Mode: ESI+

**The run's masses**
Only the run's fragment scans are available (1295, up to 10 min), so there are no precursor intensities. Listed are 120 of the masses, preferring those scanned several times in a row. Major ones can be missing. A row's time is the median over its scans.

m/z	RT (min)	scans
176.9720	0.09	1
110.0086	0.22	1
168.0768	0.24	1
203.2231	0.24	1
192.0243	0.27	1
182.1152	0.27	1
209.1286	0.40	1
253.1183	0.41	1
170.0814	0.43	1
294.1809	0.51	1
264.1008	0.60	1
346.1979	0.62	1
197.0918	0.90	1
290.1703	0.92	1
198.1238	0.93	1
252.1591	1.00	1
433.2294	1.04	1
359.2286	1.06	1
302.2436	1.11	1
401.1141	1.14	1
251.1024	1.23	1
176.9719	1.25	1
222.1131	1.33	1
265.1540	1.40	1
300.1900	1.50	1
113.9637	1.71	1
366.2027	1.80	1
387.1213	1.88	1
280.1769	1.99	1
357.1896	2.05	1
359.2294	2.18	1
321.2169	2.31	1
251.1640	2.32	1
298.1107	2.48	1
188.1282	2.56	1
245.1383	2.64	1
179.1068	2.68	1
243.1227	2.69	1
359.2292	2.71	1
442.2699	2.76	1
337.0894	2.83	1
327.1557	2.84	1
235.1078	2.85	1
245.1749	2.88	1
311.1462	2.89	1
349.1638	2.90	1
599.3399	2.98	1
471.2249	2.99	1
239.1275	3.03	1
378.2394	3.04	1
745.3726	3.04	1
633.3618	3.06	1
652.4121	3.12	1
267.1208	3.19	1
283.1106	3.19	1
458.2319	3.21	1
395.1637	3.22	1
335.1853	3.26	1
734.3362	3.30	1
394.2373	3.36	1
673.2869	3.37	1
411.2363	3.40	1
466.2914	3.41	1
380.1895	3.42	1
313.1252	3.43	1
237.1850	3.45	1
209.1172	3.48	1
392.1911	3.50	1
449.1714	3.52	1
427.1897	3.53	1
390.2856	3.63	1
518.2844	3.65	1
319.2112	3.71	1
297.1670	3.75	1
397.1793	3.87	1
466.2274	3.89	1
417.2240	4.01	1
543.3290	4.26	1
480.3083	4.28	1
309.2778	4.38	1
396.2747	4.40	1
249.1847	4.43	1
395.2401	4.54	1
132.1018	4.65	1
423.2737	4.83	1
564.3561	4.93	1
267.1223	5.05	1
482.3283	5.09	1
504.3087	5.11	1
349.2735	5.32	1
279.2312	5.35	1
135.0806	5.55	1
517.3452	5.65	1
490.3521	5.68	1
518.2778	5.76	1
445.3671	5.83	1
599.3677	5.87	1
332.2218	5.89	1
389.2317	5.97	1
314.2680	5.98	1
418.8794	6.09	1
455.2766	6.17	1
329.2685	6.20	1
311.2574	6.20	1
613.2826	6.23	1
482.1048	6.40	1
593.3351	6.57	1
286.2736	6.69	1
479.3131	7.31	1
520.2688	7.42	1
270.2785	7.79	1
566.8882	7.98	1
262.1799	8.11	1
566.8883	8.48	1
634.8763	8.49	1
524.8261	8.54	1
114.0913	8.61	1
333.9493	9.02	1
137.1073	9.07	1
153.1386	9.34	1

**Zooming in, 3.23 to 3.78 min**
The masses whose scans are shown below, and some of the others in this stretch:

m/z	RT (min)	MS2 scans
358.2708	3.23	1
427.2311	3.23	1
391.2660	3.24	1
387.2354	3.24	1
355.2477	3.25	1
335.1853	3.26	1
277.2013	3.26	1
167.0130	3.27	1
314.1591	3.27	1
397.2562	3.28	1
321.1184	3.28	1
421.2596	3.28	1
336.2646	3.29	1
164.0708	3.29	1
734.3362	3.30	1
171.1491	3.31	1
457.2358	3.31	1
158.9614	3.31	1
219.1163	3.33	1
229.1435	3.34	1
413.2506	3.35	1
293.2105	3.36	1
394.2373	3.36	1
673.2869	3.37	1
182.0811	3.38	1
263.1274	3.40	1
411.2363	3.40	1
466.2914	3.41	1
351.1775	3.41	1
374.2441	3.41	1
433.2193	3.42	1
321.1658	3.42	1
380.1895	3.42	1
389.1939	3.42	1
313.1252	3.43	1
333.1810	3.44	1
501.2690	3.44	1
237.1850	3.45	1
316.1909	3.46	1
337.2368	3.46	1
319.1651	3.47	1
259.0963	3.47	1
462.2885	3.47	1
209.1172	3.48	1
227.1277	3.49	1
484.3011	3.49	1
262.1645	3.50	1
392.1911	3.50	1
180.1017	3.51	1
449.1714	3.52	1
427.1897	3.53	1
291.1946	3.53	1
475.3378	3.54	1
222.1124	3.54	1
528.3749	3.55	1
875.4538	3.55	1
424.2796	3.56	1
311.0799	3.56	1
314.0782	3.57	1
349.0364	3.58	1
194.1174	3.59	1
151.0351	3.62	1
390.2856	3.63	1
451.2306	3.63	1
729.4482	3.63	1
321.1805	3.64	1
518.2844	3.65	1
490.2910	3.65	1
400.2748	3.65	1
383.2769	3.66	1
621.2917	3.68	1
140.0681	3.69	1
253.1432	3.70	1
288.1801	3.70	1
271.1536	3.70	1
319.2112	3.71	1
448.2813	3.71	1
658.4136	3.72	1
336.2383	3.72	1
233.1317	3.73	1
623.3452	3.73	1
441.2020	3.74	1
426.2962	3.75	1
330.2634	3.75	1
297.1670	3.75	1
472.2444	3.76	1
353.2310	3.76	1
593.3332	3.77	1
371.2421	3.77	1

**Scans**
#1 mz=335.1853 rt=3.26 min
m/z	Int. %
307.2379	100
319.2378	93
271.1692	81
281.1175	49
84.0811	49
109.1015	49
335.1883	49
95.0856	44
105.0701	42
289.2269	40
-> Losses from the precursor: CH2O2 + H2O to 271.1692. Low-mass fragments fit 109.1015 C8H13+, 105.0701 C8H9+, 95.0856 C7H11+, 84.0811 C5H10N+. Possible markers: 84.0811 (lysine or pipecolate immonium).

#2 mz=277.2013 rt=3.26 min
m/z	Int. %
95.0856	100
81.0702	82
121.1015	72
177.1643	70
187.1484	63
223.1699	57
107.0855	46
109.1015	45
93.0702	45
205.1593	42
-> C14H29O5+; most likely C14H28O5 as [M+H]+. No structure assigned.
Peak assignments: 81.0702 = C6H9+; 93.0702 = C7H9+; 95.0856 = C7H11+; 107.0855 = C8H11+; 109.1015 = C8H13+; 121.1015 = C9H13+; 177.1643 = C13H21+; 187.1484 = C14H19+; 205.1593 = C14H21O+; 223.1699 = C14H23O2+ (loss of 3 H2O)

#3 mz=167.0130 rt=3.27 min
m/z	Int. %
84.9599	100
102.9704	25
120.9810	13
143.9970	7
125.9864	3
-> Likely inorganic or metal-containing ion.

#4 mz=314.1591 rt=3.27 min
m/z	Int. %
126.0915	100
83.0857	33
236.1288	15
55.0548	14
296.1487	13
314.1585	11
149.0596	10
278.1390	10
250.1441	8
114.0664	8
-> Ion formula C15H24NO6+; adduct and structure open.
Peak assignments: 55.0548 = C4H7+; 83.0857 = C6H11+; 126.0915 = C7H12NO+; 149.0596 = C9H9O2+; 236.1288 = C13H18NO3+ (loss of C2H6O3); 250.1441 = C14H20NO3+ (loss of CH2O2 + H2O); 278.1390 = C15H20NO4+ (loss of 2 H2O); 296.1487 = C15H22NO5+ (loss of H2O); 314.1585 = C15H24NO6+ precursor

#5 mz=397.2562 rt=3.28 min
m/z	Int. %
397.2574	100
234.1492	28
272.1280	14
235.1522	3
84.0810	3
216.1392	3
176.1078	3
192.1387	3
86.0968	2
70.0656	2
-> Low-mass fragments fit 86.0968 C5H12N+, 84.0810 C5H10N+, 70.0656 C4H8N+.

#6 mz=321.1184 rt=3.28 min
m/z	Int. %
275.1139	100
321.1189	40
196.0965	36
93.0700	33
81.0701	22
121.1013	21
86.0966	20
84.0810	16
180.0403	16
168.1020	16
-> C14H17N4O5+; most likely C14H16N4O5 as [M+H]+. No structure assigned. This scan alone may not settle the call.
Peak assignments: 81.0701 = C6H9+; 84.0810 = C5H10N+; 86.0966 = C5H12N+; 93.0700 = C7H9+; 121.1013 = C9H13+; 168.1020 = C9H14NO2+; 180.0403 = C7H6N3O3+; 196.0965 = C10H14NO3+; 275.1139 = C13H15N4O3+ (loss of CH2O2); 321.1189 = C14H17N4O5+ precursor

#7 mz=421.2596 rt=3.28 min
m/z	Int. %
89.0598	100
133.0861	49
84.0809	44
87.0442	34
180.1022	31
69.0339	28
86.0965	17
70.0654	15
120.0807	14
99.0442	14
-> Low-mass fragments fit 133.0861 C6H13O3+, 120.0807 C8H10N+, 99.0442 C5H7O2+, 89.0598 C4H9O2+, 87.0442 C4H7O2+, 86.0965 C5H12N+, 84.0809 C5H10N+, 70.0654 C4H8N+, 69.0339 C4H5O+. Possible markers: 133.0861 (polyethylene glycol unit), 89.0598 (polyethylene glycol unit), 86.0965 (leucine or isoleucine immonium).

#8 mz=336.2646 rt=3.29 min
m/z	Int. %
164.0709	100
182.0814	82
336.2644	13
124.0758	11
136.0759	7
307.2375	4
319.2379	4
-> Low-mass fragments fit 136.0759 C8H10NO+, 124.0758 C7H10NO+.

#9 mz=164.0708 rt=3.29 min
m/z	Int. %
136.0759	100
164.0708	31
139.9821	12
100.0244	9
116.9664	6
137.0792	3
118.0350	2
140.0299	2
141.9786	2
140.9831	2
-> Ion formula C9H10NO2+; adduct and structure open. This ion alone may not settle the call.
Peak assignments: 136.0759 = C8H10NO+ (loss of CO); 164.0708 = C9H10NO2+ precursor

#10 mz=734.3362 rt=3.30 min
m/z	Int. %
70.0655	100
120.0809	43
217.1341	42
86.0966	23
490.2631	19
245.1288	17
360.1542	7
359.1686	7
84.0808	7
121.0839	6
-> C33H48N7O12+; most likely C33H47N7O12 as [M+H]+. No structure assigned.
Peak assignments: 70.0655 = C4H8N+; 84.0808 = C5H10N+; 86.0966 = C5H12N+; 120.0809 = C8H10N+; 217.1341 = C13H17N2O+; 245.1288 = C14H17N2O2+

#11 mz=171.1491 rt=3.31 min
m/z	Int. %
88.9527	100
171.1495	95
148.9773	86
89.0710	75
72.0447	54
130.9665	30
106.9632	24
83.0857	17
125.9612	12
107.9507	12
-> C9H19N2O+; most likely C9H18N2O as [M+H]+. No structure assigned. Much of the strong signal is not assigned to this ion.

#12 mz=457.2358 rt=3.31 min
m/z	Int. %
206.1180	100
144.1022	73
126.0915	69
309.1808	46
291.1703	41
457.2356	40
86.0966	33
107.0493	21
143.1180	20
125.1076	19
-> Best ion formula, uncertain: C25H33N2O6+.
Structure candidates for C25H32N2O6 [M+H]+, most likely first: O=C(O)CCCN(CCCNC(=O)CCc1ccc(O)cc1)C(=O)CCc1ccc(O)cc1 (in silico), p=12%; none of these, p=88%
Peak assignments: 86.0966 = C5H12N+; 107.0493 = C7H7O+; 125.1076 = C7H13N2+; 126.0915 = C7H12NO+; 143.1180 = C7H15N2O+; 144.1022 = C7H14NO2+; 206.1180 = C12H16NO2+; 291.1703 = C16H23N2O3+; 309.1808 = C16H25N2O4+; 457.2356 = C25H33N2O6+ precursor

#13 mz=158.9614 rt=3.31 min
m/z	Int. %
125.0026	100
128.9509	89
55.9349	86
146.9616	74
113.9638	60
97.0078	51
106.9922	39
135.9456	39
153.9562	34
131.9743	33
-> Likely salt cluster ion.

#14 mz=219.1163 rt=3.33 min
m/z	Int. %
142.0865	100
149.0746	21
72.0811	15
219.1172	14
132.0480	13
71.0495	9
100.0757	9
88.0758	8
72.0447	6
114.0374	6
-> C9H19N2O2S+; most likely C9H18N2O2S as [M+H]+. No structure assigned.
Structure candidates for C9H18N2O2S [M+H]+, most likely first: CC(C)C(=O)NCCC(=O)NCCS (in silico), p=16%; N-[3-oxo-3-(2-sulfanylethylamino)propyl]butanamide, CCCC(=O)NCCC(=O)NCCS, p=8%; none of these, p=76%
Peak assignments: 71.0495 = C4H7O+; 72.0447 = C3H6NO+; 72.0811 = C4H10N+; 88.0758 = C4H10NO+; 100.0757 = C5H10NO+; 114.0374 = C5H8NS+; 132.0480 = C5H10NOS+ (loss of C4H9NO); 142.0865 = C7H12NO2+ (loss of C2H7NS); 149.0746 = C5H13N2OS+ (loss of C4H6O); 219.1172 = C9H19N2O2S+ precursor

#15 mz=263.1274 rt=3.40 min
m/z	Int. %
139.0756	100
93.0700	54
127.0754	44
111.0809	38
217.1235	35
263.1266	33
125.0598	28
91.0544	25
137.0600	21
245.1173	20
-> Ion formula C15H19O4+; adduct and structure open.
Peak assignments: 91.0544 = C7H7+; 93.0700 = C7H9+; 111.0809 = C7H11O+; 125.0598 = C7H9O2+; 127.0754 = C7H11O2+; 137.0600 = C8H9O2+; 139.0756 = C8H11O2+; 217.1235 = C14H17O2+ (loss of CH2O2); 245.1173 = C15H17O3+ (loss of H2O); 263.1266 = C15H19O4+ precursor

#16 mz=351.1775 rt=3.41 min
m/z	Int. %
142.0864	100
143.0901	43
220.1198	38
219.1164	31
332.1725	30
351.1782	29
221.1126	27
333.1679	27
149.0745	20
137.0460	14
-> Losses from the precursor: H2O to 333.1679. Low-mass fragments fit 142.0864 C7H12NO2+.

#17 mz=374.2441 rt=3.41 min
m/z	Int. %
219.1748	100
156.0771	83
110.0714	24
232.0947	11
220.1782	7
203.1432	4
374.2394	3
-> C21H32N3O3+; most likely C21H31N3O3 as [M+H]+. No structure assigned.
Structure candidates for C21H31N3O3 [M+H]+, most likely first: CC(C)(C)c1cc(CNC(Cc2cnc[nH]2)C(=O)O)cc(C(C)(C)C)c1O (in silico), p=20%; none of these, p=80%
Peak assignments: 110.0714 = C5H8N3+; 156.0771 = C6H10N3O2+; 203.1432 = C14H19O+; 219.1748 = C15H23O+

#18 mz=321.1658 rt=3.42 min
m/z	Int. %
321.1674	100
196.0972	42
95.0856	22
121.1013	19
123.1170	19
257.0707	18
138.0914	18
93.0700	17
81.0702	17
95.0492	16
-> Best ion formula, uncertain: C13H25N2O7+. The call may need more than this one scan.
Peak assignments: 81.0702 = C6H9+; 93.0700 = C7H9+; 95.0492 = C6H7O+; 95.0856 = C7H11+; 121.1013 = C9H13+; 123.1170 = C9H15+; 138.0914 = C8H12NO+; 196.0972 = C10H14NO3+; 321.1674 = C13H25N2O7+ precursor

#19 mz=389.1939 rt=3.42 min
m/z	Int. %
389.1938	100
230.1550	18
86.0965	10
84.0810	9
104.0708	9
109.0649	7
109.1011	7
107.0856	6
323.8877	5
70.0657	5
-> Low-mass fragments fit 109.1011 C8H13+, 109.0649 C7H9O+, 107.0856 C8H11+, 104.0708 C4H10NO2+, 86.0965 C5H12N+, 84.0810 C5H10N+, 70.0657 C4H8N+. Possible markers: 86.0965 (leucine or isoleucine immonium), 84.0810 (lysine or pipecolate immonium), 70.0657 (proline immonium).

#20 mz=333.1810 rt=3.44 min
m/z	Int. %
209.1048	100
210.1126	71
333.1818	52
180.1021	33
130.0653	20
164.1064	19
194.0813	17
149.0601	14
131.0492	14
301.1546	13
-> Formula only (level 4): C18H24N2O4, [M+H]+.
Peak assignments: 130.0653 = C9H8N+; 131.0492 = C9H7O+; 149.0601 = C9H9O2+; 164.1064 = C10H14NO+; 180.1021 = C10H14NO2+; 194.0813 = C10H12NO3+; 209.1048 = C11H15NO3+•; 210.1126 = C11H16NO3+; 301.1546 = C17H21N2O3+ (loss of CH4O); 333.1818 = C18H25N2O4+ precursor

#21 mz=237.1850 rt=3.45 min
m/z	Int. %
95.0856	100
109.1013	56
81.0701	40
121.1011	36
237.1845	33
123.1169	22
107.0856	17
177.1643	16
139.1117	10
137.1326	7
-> Ion formula C15H25O2+; adduct and structure open.
Peak assignments: 81.0701 = C6H9+; 95.0856 = C7H11+; 107.0856 = C8H11+; 109.1013 = C8H13+; 121.1011 = C9H13+; 123.1169 = C9H15+; 137.1326 = C10H17+; 139.1117 = C9H15O+ (loss of C6H10O); 177.1643 = C13H21+ (loss of C2H4O2); 237.1845 = C15H25O2+ precursor

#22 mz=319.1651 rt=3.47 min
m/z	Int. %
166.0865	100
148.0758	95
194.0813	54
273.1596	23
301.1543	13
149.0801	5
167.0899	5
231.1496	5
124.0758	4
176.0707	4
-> C17H23N2O4+; most likely C17H22N2O4 as [M+H]+. No structure assigned.
Peak assignments: 124.0758 = C7H10NO+; 148.0758 = C9H10NO+; 166.0865 = C9H12NO2+; 194.0813 = C10H12NO3+; 231.1496 = C14H19N2O+ (loss of C3H4O3); 273.1596 = C16H21N2O2+ (loss of CH2O2); 301.1543 = C17H21N2O3+ (loss of H2O)

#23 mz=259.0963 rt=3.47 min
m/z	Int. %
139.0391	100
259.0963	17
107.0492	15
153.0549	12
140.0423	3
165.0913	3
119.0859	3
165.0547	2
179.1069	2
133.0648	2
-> C15H15O4+; most likely C15H14O4 as [M+H]+. No structure assigned.
Structure candidates for C15H14O4 [M+H]+, most likely first: Apigeniflavan, Oc1ccc(C2CCc3c(O)cc(O)cc3O2)cc1, p=13%; 5'-Hydroxyequol, Oc1ccc(C2COc3cc(O)cc(O)c3C2)cc1, p=11%; none of these, p=76%
Peak assignments: 107.0492 = C7H7O+; 139.0391 = C7H7O3+; 153.0549 = C8H9O3+; 259.0963 = C15H15O4+ precursor

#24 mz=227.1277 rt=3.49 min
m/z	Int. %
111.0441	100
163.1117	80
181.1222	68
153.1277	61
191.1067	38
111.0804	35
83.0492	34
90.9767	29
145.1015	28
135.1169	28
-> Ion formula C12H19O4+; adduct and structure open. May be an in-source fragment.
Peak assignments: 83.0492 = C5H7O+; 111.0441 = C6H7O2+; 111.0804 = C7H11O+; 135.1169 = C10H15+ (loss of C2H4O4); 145.1015 = C11H13+; 153.1277 = C10H17O+ (loss of C2H2O3); 163.1117 = C11H15O+ (loss of CH2O2 + H2O); 181.1222 = C11H17O2+ (loss of CH2O2); 191.1067 = C12H15O2+ (loss of 2 H2O)

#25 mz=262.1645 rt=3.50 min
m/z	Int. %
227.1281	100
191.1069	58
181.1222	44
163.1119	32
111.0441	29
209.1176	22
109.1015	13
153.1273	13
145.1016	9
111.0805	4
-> C12H24NO5+; most likely C12H20O5 as [M+NH4]+. No structure assigned.
Peak assignments: 109.1015 = C8H13+; 111.0441 = C6H7O2+; 111.0805 = C7H11O+; 145.1016 = C11H13+; 153.1273 = C10H17O+; 163.1119 = C11H15O+; 181.1222 = C11H17O2+; 191.1069 = C12H15O2+; 209.1176 = C12H17O3+ (loss of 2 H2O + NH3); 227.1281 = C12H19O4+ (loss of H2O + NH3)

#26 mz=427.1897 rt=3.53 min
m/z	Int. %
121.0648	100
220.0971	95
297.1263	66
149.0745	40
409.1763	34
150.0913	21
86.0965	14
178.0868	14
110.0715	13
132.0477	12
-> C20H31N2O6S+; most likely C20H30N2O6S as [M+H]+. No structure assigned.
Peak assignments: 86.0965 = C5H12N+; 121.0648 = C8H9O+; 132.0477 = C5H10NOS+; 149.0745 = C5H13N2OS+; 150.0913 = C9H12NO+; 178.0868 = C10H12NO2+; 220.0971 = C12H14NO3+; 297.1263 = C14H21N2O3S+

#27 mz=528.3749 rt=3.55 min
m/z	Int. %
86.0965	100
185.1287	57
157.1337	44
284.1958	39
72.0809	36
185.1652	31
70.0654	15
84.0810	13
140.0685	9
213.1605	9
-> Ion formula C26H50N5O6+; adduct and structure open.
Peak assignments: 70.0654 = C4H8N+; 72.0809 = C4H10N+; 84.0810 = C5H10N+; 86.0965 = C5H12N+; 157.1337 = C8H17N2O+; 185.1287 = C9H17N2O2+; 185.1652 = C10H21N2O+; 213.1605 = C11H21N2O2+; 284.1958 = C14H26N3O3+

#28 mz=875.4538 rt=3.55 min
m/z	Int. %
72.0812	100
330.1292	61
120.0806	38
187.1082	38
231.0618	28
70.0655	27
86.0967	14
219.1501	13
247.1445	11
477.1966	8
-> C41H63N8O13+; most likely C41H62N8O13 as [M+H]+. No structure assigned.
Peak assignments: 70.0655 = C4H8N+; 72.0812 = C4H10N+; 86.0967 = C5H12N+; 120.0806 = C8H10N+; 187.1082 = C8H15N2O3+; 219.1501 = C13H19N2O+; 247.1445 = C14H19N2O2+

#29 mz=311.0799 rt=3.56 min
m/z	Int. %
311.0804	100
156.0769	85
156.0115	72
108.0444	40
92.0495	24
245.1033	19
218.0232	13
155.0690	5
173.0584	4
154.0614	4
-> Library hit: Sulfadimethoxine; C12H14N4O4S; [M+H]+; COc1cc(NS(=O)(=O)c2ccc(N)cc2)nc(OC)n1. Ambiguous: Sulfadoxine (COc1ncnc(NS(=O)(=O)c2ccc(N)cc2)c1OC) fits too.
Peak assignments: 92.0495 = C6H6N+; 108.0444 = C6H6NO+; 154.0614 = C6H8N3O2+; 156.0115 = C6H6NO2S+; 156.0769 = C6H10N3O2+; 218.0232 = C6H8N3O4S+ (loss of C6H7N); 245.1033 = C12H13N4O2+ (loss of H2O2S); 311.0804 = C12H15N4O4S+ precursor

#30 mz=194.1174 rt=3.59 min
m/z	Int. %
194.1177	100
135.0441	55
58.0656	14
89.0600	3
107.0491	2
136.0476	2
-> Ion formula C11H16NO2+; adduct and structure open. May be an in-source fragment.
Peak assignments: 58.0656 = C3H8N+; 135.0441 = C8H7O2+ (loss of C3H9N); 194.1177 = C11H16NO2+ precursor

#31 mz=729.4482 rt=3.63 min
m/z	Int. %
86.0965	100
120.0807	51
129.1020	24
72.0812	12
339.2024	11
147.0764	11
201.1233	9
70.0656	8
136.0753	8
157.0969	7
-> Low-mass fragments fit 147.0764 C5H11N2O3+, 120.0807 C8H10N+, 86.0965 C5H12N+, 72.0812 C4H10N+, 70.0656 C4H8N+. Possible markers: 120.0807 (phenylalanine immonium), 86.0965 (leucine or isoleucine immonium).

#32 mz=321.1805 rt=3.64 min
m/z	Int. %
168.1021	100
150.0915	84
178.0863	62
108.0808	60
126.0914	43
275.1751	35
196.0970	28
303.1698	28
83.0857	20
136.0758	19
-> C17H25N2O4+; most likely C17H24N2O4 as [M+H]+. No structure assigned.
Peak assignments: 83.0857 = C6H11+; 108.0808 = C7H10N+; 126.0914 = C7H12NO+; 136.0758 = C8H10NO+; 150.0915 = C9H12NO+; 168.1021 = C9H14NO2+; 178.0863 = C10H12NO2+; 196.0970 = C10H14NO3+; 275.1751 = C16H23N2O2+ (loss of CH2O2); 303.1698 = C17H23N2O3+ (loss of H2O)

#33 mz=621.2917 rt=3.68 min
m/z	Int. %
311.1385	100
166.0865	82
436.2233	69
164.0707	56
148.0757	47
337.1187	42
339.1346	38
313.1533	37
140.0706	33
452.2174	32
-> C33H41N4O8+; most likely C33H40N4O8 as [M+H]+. No structure assigned. Likely class: Tetrapyrroles and derivatives.
Peak assignments: 140.0706 = C7H10NO2+; 148.0757 = C9H10NO+; 164.0707 = C9H10NO2+; 166.0865 = C9H12NO2+; 311.1385 = C18H19N2O3+; 313.1533 = C18H21N2O3+; 337.1187 = C19H17N2O4+; 339.1346 = C19H19N2O4+; 436.2233 = C25H30N3O4+; 452.2174 = C25H30N3O5+

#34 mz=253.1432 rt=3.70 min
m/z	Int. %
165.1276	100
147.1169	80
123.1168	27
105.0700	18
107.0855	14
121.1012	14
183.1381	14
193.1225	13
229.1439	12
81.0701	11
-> Ion formula C14H21O4+; adduct and structure open.
Peak assignments: 81.0701 = C6H9+; 105.0700 = C8H9+; 107.0855 = C8H11+; 121.1012 = C9H13+; 123.1168 = C9H15+; 147.1169 = C11H15+; 165.1276 = C11H17O+ (loss of C3H4O3); 183.1381 = C11H19O2+ (loss of C3H2O2); 193.1225 = C12H17O2+ (loss of C2H4O2)

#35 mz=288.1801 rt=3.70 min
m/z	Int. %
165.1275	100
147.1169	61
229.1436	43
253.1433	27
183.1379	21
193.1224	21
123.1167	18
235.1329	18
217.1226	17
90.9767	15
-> C14H26NO5+; most likely C14H22O5 as [M+NH4]+. No structure assigned.
Peak assignments: 123.1167 = C9H15+; 147.1169 = C11H15+; 165.1275 = C11H17O+; 183.1379 = C11H19O2+; 193.1224 = C12H17O2+; 217.1226 = C14H17O2+; 229.1436 = C12H21O4+ (loss of C2H5NO); 235.1329 = C14H19O3+ (loss of 2 H2O + NH3); 253.1433 = C14H21O4+ (loss of H2O + NH3)

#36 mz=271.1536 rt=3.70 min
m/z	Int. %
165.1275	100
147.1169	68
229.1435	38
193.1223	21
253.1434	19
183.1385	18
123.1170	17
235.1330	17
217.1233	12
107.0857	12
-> Comes out with scan 35, and the two masses fit one molecule, C14H22O5, as [M+NH4]+ there and [M+H]+ here. So this ion is probably C14H23O5+.
Peak assignments: 107.0857 = C8H11+; 123.1170 = C9H15+; 147.1169 = C11H15+; 165.1275 = C11H17O+; 183.1385 = C11H19O2+ (loss of C3H4O3); 193.1223 = C12H17O2+ (loss of C2H6O3); 217.1233 = C14H17O2+ (loss of 3 H2O); 229.1435 = C12H21O4+ (loss of C2H2O); 235.1330 = C14H19O3+ (loss of 2 H2O); 253.1434 = C14H21O4+ (loss of H2O)

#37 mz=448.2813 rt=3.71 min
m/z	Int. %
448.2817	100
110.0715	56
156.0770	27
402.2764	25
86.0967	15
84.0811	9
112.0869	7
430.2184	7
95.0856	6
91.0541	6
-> A weak lead: FA 18:3;O2 amide of histidine, C24H37N3O5, [M+H]+.
Peak assignments: 84.0811 = C5H10N+; 86.0967 = C5H12N+; 91.0541 = C7H7+; 95.0856 = C7H11+; 110.0715 = C5H8N3+; 112.0869 = C5H10N3+; 156.0770 = C6H10N3O2+; 402.2764 = C23H36N3O3+ (loss of CH2O2); 448.2817 = C24H38N3O5+ precursor

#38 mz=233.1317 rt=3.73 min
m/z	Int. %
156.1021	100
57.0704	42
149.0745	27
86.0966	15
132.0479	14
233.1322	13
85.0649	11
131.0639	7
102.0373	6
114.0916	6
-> C10H21N2O2S+; most likely C10H20N2O2S as [M+H]+. No structure assigned.
Structure candidates for C10H20N2O2S [M+H]+, most likely first: CCC(C)C(=O)NCCC(=O)NCCS (in silico), p=15%; none of these, p=85%
Peak assignments: 57.0704 = C4H9+; 85.0649 = C5H9O+; 86.0966 = C5H12N+; 102.0373 = C4H8NS+; 114.0916 = C6H12NO+; 131.0639 = C5H11N2S+; 132.0479 = C5H10NOS+; 149.0745 = C5H13N2OS+ (loss of C5H8O); 156.1021 = C8H14NO2+ (loss of C2H7NS); 233.1322 = C10H21N2O2S+ precursor

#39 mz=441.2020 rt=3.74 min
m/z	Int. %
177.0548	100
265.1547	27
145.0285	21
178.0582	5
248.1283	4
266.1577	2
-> C24H28N2O6, seen as [M+H]+. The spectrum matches Diferuloyl putrescine, COc1cc(C=CC(=O)NCCCCNC(=O)C=Cc2ccc(O)c(OC)c2)ccc1O (MSI level 2).
Peak assignments: 145.0285 = C9H5O2+; 177.0548 = C10H9O3+ feruloyl acylium; 248.1283 = C14H18NO3+ (*CCCCNC(=O)C=Cc1ccc(O)c(OC)c1); 265.1547 = C14H21N2O3+ (*NCCCCNC(=O)C=Cc1ccc(O)c(OC)c1)

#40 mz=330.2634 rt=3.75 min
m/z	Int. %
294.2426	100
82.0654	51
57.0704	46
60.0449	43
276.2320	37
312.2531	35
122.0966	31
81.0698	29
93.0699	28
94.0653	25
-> C18H36NO4+; most likely C18H35NO4 as [M+H]+. No structure assigned.
Peak assignments: 57.0704 = C4H9+; 60.0449 = C2H6NO+; 81.0698 = C6H9+; 82.0654 = C5H8N+; 93.0699 = C7H9+; 94.0653 = C6H8N+; 122.0966 = C8H12N+; 276.2320 = C18H30NO+ (loss of 3 H2O); 294.2426 = C18H32NO2+ (loss of 2 H2O); 312.2531 = C18H34NO3+ (loss of H2O)

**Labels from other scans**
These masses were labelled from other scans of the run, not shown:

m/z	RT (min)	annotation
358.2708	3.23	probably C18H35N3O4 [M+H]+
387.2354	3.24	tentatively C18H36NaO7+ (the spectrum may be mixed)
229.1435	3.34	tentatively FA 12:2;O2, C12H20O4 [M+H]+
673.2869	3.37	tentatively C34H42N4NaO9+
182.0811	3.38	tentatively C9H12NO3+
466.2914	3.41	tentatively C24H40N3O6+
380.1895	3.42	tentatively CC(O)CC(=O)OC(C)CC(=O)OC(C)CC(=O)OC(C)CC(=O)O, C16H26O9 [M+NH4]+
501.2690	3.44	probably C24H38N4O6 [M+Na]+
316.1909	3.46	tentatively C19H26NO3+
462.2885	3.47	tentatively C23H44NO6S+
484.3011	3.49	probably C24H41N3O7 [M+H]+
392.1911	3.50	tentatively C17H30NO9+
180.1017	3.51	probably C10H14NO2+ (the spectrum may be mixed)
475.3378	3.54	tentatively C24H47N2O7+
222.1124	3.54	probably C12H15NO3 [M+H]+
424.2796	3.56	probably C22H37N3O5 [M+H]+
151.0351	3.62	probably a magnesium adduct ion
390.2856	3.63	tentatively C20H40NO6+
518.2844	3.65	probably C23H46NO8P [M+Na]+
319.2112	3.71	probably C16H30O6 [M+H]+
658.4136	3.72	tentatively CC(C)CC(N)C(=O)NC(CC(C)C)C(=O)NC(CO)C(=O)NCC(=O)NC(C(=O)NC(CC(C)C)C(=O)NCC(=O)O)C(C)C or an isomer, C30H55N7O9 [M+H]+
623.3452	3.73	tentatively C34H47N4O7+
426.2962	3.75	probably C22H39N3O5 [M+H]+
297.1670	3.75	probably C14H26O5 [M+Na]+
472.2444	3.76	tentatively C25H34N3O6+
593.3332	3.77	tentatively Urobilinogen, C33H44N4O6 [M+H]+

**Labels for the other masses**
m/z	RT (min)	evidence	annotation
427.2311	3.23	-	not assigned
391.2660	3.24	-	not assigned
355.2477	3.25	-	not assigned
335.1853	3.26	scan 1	not assigned
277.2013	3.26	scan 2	probably C14H28O5 [M+H]+
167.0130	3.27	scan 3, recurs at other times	probably an inorganic or metal-containing ion (perhaps background, or a peak's tail)
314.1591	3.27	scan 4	C15H24NO6+
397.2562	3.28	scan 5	not assigned
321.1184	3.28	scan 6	probably C14H16N4O5 [M+H]+
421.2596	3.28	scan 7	not assigned
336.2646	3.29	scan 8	not assigned
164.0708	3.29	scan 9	probably C9H10NO2+
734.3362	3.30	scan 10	probably C33H47N7O12 [M+H]+
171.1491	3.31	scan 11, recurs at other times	probably C9H18N2O [M+H]+ (the spectrum may be mixed) (perhaps background, or a peak's tail)
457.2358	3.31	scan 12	tentatively C25H33N2O6+
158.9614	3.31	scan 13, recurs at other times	probably a salt cluster ion (perhaps background, or a peak's tail)
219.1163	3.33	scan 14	probably C9H18N2O2S [M+H]+
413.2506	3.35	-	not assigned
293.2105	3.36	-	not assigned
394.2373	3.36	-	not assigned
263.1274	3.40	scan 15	C15H19O4+
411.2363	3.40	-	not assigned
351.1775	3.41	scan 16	not assigned
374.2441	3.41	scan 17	probably C21H31N3O3 [M+H]+
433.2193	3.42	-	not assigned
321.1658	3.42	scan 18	tentatively C13H25N2O7+
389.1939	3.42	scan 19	not assigned
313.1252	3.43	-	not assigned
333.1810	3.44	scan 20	probably C18H24N2O4 [M+H]+
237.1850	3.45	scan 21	C15H25O2+
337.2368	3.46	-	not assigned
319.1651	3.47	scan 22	probably C17H22N2O4 [M+H]+
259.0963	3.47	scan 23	probably C15H14O4 [M+H]+
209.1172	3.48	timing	probably [M+H-2H2O]+ of the molecule that gives 262.1645 (C12H20O5)
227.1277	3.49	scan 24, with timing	probably [M+H-H2O]+ of the molecule that gives 262.1645 (C12H20O5)
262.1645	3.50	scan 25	probably C12H20O5 [M+NH4]+
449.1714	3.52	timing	probably [M+Na]+ of the molecule that gives 427.1897 (C20H30N2O6S)
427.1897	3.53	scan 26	probably C20H30N2O6S [M+H]+
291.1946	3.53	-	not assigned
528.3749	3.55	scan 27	C26H50N5O6+
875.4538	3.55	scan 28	probably C41H62N8O13 [M+H]+
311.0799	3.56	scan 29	putatively Sulfadimethoxine or an isomer, C12H14N4O4S [M+H]+, often an added standard
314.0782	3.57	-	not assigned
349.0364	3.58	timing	probably [M+K]+ of the molecule that gives 311.0799 (putatively Sulfadimethoxine or an isomer), often an added standard
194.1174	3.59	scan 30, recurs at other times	C11H16NO2+ (perhaps background, or a peak's tail)
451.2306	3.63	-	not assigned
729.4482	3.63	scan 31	not assigned
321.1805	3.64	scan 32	probably C17H24N2O4 [M+H]+
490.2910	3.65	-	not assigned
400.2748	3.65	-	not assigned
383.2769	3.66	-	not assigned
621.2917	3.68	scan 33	probably C33H40N4O8 [M+H]+
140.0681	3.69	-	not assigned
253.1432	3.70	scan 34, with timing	probably [M+H-H2O]+ of the molecule that gives 288.1801 (C14H22O5)
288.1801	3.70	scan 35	probably C14H22O5 [M+NH4]+
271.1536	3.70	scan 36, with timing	probably [M+H]+ of the molecule that gives 288.1801 (C14H22O5)
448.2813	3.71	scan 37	tentatively FA 18:3;O2 amide of histidine, C24H37N3O5 [M+H]+
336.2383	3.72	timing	probably [M+NH4]+ of the molecule that gives 319.2112 (C16H30O6)
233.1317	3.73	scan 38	probably C10H20N2O2S [M+H]+
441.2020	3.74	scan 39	putatively Diferuloyl putrescine, C24H28N2O6 [M+H]+
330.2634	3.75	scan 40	probably C18H35NO4 [M+H]+
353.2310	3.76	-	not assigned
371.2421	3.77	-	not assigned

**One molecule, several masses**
- At 3.50 min, 3 masses probably come from one molecule, C12H20O5: 262.1645 [M+NH4]+, 227.1277 [M+H-H2O]+ and 209.1172 [M+H-2H2O]+.
- At 3.53 min, 2 masses probably come from one molecule, C20H30N2O6S: 427.1897 [M+H]+ and 449.1714 [M+Na]+.
- At 3.56 min, 2 masses probably come from one molecule, putatively Sulfadimethoxine or an isomer (C12H14N4O4S), often an added standard: 311.0799 [M+H]+ and 349.0364 [M+K]+.
- At 3.70 min, 3 masses probably come from one molecule, C14H22O5: 288.1801 [M+NH4]+, 271.1536 [M+H]+ and 253.1432 [M+H-H2O]+.
- At 3.71 min, 2 masses probably come from one molecule, C16H30O6: 319.2112 [M+H]+ and 336.2383 [M+NH4]+.